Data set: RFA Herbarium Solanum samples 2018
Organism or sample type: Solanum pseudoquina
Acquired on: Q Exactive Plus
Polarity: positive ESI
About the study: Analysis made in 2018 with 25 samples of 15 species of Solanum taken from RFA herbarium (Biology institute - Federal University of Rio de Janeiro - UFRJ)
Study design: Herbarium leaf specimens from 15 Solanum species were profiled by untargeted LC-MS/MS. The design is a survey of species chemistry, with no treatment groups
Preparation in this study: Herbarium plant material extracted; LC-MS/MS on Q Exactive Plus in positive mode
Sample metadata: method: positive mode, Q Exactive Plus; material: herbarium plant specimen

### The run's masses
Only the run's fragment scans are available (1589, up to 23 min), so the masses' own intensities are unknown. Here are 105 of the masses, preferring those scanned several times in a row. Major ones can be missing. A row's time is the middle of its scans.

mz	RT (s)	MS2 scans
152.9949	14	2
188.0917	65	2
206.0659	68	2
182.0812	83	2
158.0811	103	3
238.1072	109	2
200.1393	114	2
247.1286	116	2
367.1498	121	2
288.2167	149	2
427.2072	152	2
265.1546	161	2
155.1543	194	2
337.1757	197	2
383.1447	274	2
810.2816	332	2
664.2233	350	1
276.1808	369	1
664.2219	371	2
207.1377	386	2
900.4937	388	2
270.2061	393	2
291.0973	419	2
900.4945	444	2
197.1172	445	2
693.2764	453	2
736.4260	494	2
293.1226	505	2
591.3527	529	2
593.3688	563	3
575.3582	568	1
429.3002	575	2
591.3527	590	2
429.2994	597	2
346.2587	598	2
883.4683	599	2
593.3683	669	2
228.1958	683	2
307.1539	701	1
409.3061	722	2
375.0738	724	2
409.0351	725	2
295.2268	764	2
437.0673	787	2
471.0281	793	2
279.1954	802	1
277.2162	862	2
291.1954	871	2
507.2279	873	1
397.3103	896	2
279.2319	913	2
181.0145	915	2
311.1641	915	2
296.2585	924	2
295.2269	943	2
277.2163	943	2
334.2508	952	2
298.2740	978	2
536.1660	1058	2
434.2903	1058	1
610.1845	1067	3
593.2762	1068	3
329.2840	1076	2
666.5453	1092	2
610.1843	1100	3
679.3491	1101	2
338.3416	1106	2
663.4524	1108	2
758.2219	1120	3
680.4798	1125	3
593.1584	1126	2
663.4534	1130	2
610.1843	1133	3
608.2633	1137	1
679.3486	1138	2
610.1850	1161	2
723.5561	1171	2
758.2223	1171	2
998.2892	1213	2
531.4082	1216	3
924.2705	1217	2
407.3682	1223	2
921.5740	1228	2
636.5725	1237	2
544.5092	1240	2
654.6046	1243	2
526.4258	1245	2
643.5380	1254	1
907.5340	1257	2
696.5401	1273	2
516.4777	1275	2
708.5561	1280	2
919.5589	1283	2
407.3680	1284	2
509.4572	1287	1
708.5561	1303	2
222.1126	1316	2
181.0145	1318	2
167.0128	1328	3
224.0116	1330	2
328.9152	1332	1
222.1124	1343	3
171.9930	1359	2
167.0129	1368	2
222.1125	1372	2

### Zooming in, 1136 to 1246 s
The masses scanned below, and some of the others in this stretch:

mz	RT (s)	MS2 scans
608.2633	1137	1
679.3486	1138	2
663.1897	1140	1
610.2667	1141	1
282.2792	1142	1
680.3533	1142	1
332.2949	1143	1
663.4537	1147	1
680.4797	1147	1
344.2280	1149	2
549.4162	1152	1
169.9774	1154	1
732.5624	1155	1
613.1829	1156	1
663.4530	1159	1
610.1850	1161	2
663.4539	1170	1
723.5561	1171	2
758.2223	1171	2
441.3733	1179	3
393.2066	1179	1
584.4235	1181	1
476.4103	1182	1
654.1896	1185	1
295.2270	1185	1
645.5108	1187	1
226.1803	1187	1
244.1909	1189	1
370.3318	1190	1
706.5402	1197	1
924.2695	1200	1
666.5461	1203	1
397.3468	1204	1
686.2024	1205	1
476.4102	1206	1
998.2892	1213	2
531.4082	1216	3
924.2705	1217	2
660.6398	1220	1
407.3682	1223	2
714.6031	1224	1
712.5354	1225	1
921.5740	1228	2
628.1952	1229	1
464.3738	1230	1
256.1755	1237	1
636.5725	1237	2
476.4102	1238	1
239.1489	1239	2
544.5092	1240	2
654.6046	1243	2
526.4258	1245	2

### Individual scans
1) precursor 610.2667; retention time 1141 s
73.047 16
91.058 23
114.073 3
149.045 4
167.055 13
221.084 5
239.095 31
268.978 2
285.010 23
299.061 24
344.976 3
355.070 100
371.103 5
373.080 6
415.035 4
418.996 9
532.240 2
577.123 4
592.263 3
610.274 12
Reads as siloxane background ion. (p = 0.95)

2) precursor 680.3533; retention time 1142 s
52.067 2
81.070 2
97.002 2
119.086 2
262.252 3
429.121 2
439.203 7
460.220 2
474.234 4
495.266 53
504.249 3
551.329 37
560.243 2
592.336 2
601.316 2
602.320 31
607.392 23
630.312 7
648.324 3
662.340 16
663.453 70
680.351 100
Tentative composition C40H47N4O6+. What was isolated is the M+1 isotope of that ion.

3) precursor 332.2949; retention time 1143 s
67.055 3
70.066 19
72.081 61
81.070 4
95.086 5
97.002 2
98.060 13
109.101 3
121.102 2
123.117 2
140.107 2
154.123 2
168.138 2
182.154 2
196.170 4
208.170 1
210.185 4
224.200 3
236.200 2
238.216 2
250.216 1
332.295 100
A weak lead: FA 18:3 amide of pyrrolidine, C22H37NO, [M+H]+. (p = 0.56)

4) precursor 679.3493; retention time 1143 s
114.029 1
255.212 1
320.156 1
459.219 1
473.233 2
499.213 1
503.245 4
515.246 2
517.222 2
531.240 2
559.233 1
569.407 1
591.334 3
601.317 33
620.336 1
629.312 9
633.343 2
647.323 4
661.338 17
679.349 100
Likely formula C40H46N4O6 ([M+H]+, ion C40H47N4O6+). (p = 0.93) Class: Tetrapyrroles and derivatives.

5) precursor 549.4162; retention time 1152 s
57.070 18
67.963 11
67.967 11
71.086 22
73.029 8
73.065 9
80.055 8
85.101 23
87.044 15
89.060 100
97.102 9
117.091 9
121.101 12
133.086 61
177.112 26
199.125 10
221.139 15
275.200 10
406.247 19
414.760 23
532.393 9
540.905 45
Low-mass fragments fit 133.086 C6H13O3+, 89.060 C4H9O2+, 87.044 C4H7O2+, 85.101 C6H13+, 71.086 C5H11+.

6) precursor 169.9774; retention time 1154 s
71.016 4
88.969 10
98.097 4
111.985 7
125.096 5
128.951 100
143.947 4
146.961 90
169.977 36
Reads as inorganic or metal-containing ion. (p = 0.80)

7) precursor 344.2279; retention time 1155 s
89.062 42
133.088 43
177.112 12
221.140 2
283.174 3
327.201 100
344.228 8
Ion formula C14H34NO8+; adduct and structure open. (p = 1.00) Class: Organooxygen compounds.

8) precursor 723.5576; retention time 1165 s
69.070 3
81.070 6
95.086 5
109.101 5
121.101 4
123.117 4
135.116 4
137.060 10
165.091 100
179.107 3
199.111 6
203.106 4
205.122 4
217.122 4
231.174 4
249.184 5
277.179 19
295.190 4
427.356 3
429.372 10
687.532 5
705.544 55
Low-mass fragments fit 81.070 C6H9+. Tentative formulas, best first: C46H75O6+ 0.65. The first would be C46H74O6 as [M+H]+.

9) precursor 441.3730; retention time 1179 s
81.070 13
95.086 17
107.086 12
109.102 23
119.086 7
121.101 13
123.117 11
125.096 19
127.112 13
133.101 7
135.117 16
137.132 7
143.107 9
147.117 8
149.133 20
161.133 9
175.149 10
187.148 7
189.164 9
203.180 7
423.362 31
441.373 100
Ion formula C30H49O2+; adduct and structure open. (p = 1.00). Class: Prenol lipids.
Ranked candidates: 22-Hydoxy-2-hopen-1-one, CC(C)(O)C1CCC2(C)C1CCC1(C)C2CCC2C3(C)C(=O)C=CC(C)(C)C3CCC21C as [M+H]+, p=0.10; ocotillone, CC(C)(O)C1CCC(C)(C2CCC3(C)C2CCC2C4(C)CCC(=O)C(C)(C)C4CCC23C)O1 as [M+H-H2O]+, p=0.04; not listed, p=0.86

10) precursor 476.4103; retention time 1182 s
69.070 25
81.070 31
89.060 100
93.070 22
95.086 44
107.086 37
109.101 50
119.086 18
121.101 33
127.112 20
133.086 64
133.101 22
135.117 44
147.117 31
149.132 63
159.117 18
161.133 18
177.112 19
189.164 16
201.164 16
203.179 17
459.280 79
Likely formula C30H50O3 ([M+NH4]+, ion C30H54NO3+). (p = 0.80)

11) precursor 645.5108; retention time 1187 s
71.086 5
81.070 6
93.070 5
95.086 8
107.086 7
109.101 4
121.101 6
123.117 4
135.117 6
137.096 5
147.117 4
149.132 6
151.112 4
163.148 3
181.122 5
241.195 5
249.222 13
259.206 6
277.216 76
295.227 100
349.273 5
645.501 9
Low-mass fragments fit 149.132 C11H17+, 135.117 C10H15+, 121.101 C9H13+, 107.086 C8H11+, 95.086 C7H11+.

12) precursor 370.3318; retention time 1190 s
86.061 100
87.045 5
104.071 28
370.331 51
Likely formula C22H43NO3 ([M+H]+, ion C22H44NO3+). (p = 0.99). Class: Fatty Acyls.
Ranked candidates for C22H43NO3 [M+H]+: N-Stearoyl GABA, CCCCCCCCCCCCCCCCCC(=O)NCCCC(=O)O, p=0.24; not listed, p=0.76

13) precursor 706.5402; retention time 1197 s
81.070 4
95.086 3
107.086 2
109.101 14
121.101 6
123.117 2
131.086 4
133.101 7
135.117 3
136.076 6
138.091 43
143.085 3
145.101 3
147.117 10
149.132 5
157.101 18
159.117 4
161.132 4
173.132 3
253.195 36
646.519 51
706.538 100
Losses from the precursor: C2H4O2 to 646.519. Tentative composition C45H72NO5+. (p = 0.78)

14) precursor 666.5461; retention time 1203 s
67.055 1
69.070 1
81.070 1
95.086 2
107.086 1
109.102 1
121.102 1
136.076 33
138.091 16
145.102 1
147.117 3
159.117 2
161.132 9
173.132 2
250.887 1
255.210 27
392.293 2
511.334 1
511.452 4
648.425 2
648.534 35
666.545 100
Tentative composition C43H72NO4+. (p = 0.59)

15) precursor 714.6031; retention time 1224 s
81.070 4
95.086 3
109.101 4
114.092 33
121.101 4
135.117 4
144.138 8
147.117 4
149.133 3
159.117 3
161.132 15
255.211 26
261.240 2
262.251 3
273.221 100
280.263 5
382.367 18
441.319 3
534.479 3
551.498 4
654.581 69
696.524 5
Losses from the precursor: C2H4O2 to 654.581. Tentative composition C45H80NO5+. (p = 0.79)

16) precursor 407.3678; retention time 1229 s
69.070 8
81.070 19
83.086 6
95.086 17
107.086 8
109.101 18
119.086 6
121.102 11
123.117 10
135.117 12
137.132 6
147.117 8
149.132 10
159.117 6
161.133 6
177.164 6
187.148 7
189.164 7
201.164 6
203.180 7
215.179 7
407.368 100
Ion formula C30H47+; adduct and structure open. (p = 0.97)

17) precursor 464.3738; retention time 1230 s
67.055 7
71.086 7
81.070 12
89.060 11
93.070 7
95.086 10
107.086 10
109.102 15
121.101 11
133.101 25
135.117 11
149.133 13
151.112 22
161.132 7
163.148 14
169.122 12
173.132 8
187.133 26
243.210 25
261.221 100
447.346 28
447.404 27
Tentative composition C28H50NO4+. (p = 0.80)

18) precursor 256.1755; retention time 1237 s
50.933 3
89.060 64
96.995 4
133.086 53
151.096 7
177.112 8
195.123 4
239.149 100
Losses from the precursor: NH3 to 239.149. Tentatively pentaethylene glycol, OCCOCCOCCOCCOCCO (C10H22O6, [M+NH4]+). (p = 0.51). Class: Organooxygen compounds.
Ranked candidates for C10H22O6 [M+NH4]+: pentaethylene glycol, OCCOCCOCCOCCOCCO, p=0.51; not listed, p=0.49

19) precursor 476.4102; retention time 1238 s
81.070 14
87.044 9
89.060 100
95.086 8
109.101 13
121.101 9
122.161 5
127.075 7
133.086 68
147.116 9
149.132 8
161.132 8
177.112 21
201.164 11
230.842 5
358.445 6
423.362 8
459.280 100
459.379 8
Likely formula C30H50O3 ([M+NH4]+, ion C30H54NO3+). (p = 0.77)

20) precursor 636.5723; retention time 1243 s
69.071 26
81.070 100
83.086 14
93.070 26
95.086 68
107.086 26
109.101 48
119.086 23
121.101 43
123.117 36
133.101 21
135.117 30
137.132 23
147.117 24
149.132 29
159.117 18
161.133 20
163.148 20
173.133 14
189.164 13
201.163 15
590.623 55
Likely formula C43H70O2 ([M+NH4]+, ion C43H74NO2+). (p = 0.75)

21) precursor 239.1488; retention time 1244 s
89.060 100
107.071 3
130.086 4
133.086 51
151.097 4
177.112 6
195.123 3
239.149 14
[M+H]+ of C10H22O6, probably pentaethylene glycol, OCCOCCOCCOCCOCCO. (p = 0.90). Class: Organooxygen compounds.
Ranked candidates for C10H22O6 [M+H]+: pentaethylene glycol, OCCOCCOCCOCCOCCO, p=0.90; not listed, p=0.10

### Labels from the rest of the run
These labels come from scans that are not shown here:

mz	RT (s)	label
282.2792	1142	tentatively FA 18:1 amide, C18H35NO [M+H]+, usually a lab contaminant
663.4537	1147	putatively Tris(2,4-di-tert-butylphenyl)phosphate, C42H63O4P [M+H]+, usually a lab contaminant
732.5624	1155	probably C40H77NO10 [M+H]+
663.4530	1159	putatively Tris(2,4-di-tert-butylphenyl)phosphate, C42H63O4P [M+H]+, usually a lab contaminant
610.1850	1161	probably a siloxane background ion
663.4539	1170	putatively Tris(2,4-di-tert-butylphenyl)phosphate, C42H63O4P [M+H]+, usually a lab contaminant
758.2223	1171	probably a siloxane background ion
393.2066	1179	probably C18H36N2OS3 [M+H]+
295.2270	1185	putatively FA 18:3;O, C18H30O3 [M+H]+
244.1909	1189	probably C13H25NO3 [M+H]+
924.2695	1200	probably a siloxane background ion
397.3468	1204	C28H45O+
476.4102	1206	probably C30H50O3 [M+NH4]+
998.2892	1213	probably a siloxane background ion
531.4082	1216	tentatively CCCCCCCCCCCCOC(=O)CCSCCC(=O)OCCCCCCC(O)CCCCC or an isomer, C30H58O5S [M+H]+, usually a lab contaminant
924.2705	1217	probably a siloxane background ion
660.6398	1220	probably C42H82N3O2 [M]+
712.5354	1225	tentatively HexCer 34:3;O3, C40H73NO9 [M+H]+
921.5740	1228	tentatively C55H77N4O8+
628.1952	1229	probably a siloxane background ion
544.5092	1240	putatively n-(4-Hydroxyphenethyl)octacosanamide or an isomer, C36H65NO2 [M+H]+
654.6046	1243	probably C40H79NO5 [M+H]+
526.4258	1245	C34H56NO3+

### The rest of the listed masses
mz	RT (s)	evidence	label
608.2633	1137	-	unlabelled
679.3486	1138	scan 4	probably C40H46N4O6 [M+H]+
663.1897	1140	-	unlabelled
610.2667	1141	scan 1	probably a siloxane background ion
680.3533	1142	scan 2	perhaps an isotope peak of C40H47N4O6+
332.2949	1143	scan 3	tentatively FA 18:3 amide of pyrrolidine, C22H37NO [M+H]+
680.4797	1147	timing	probably [M+NH4]+ of the molecule that gives 663.4537 (putatively Tris(2,4-di-tert-butylphenyl)phosphate), usually a lab contaminant
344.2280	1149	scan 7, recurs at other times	C14H34NO8+ (perhaps background, or a peak's tail)
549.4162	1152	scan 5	unlabelled
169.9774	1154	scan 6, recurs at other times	probably an inorganic or metal-containing ion (perhaps background, or a peak's tail)
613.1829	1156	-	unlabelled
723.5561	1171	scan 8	unlabelled
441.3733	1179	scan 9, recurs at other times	C30H49O2+ (perhaps background, or a peak's tail)
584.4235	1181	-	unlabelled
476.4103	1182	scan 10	probably C30H50O3 [M+NH4]+
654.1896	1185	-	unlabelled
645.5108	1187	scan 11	unlabelled
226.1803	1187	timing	probably [M+H-H2O]+ of the molecule that gives 244.1909 (C13H25NO3)
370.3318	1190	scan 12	probably C22H43NO3 [M+H]+
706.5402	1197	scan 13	tentatively C45H72NO5+
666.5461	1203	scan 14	tentatively C43H72NO4+
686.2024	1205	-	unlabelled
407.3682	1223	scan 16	C30H47+
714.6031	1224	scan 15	tentatively C45H80NO5+
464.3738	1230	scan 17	tentatively C28H50NO4+
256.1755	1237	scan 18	tentatively pentaethylene glycol, C10H22O6 [M+NH4]+, usually a lab contaminant
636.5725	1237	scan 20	probably C43H70O2 [M+NH4]+
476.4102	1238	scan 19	probably C30H50O3 [M+NH4]+
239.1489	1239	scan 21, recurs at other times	likely pentaethylene glycol, C10H22O6 [M+H]+, usually a lab contaminant (perhaps background, or a peak's tail)

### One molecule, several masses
- At 1147 s, 2 masses probably come from one molecule, putatively Tris(2,4-di-tert-butylphenyl)phosphate (C42H63O4P), usually a lab contaminant: 663.4537 [M+H]+ and 680.4797 [M+NH4]+.
- At 1189 s, 2 masses probably come from one molecule, C13H25NO3: 244.1909 [M+H]+ and 226.1803 [M+H-H2O]+.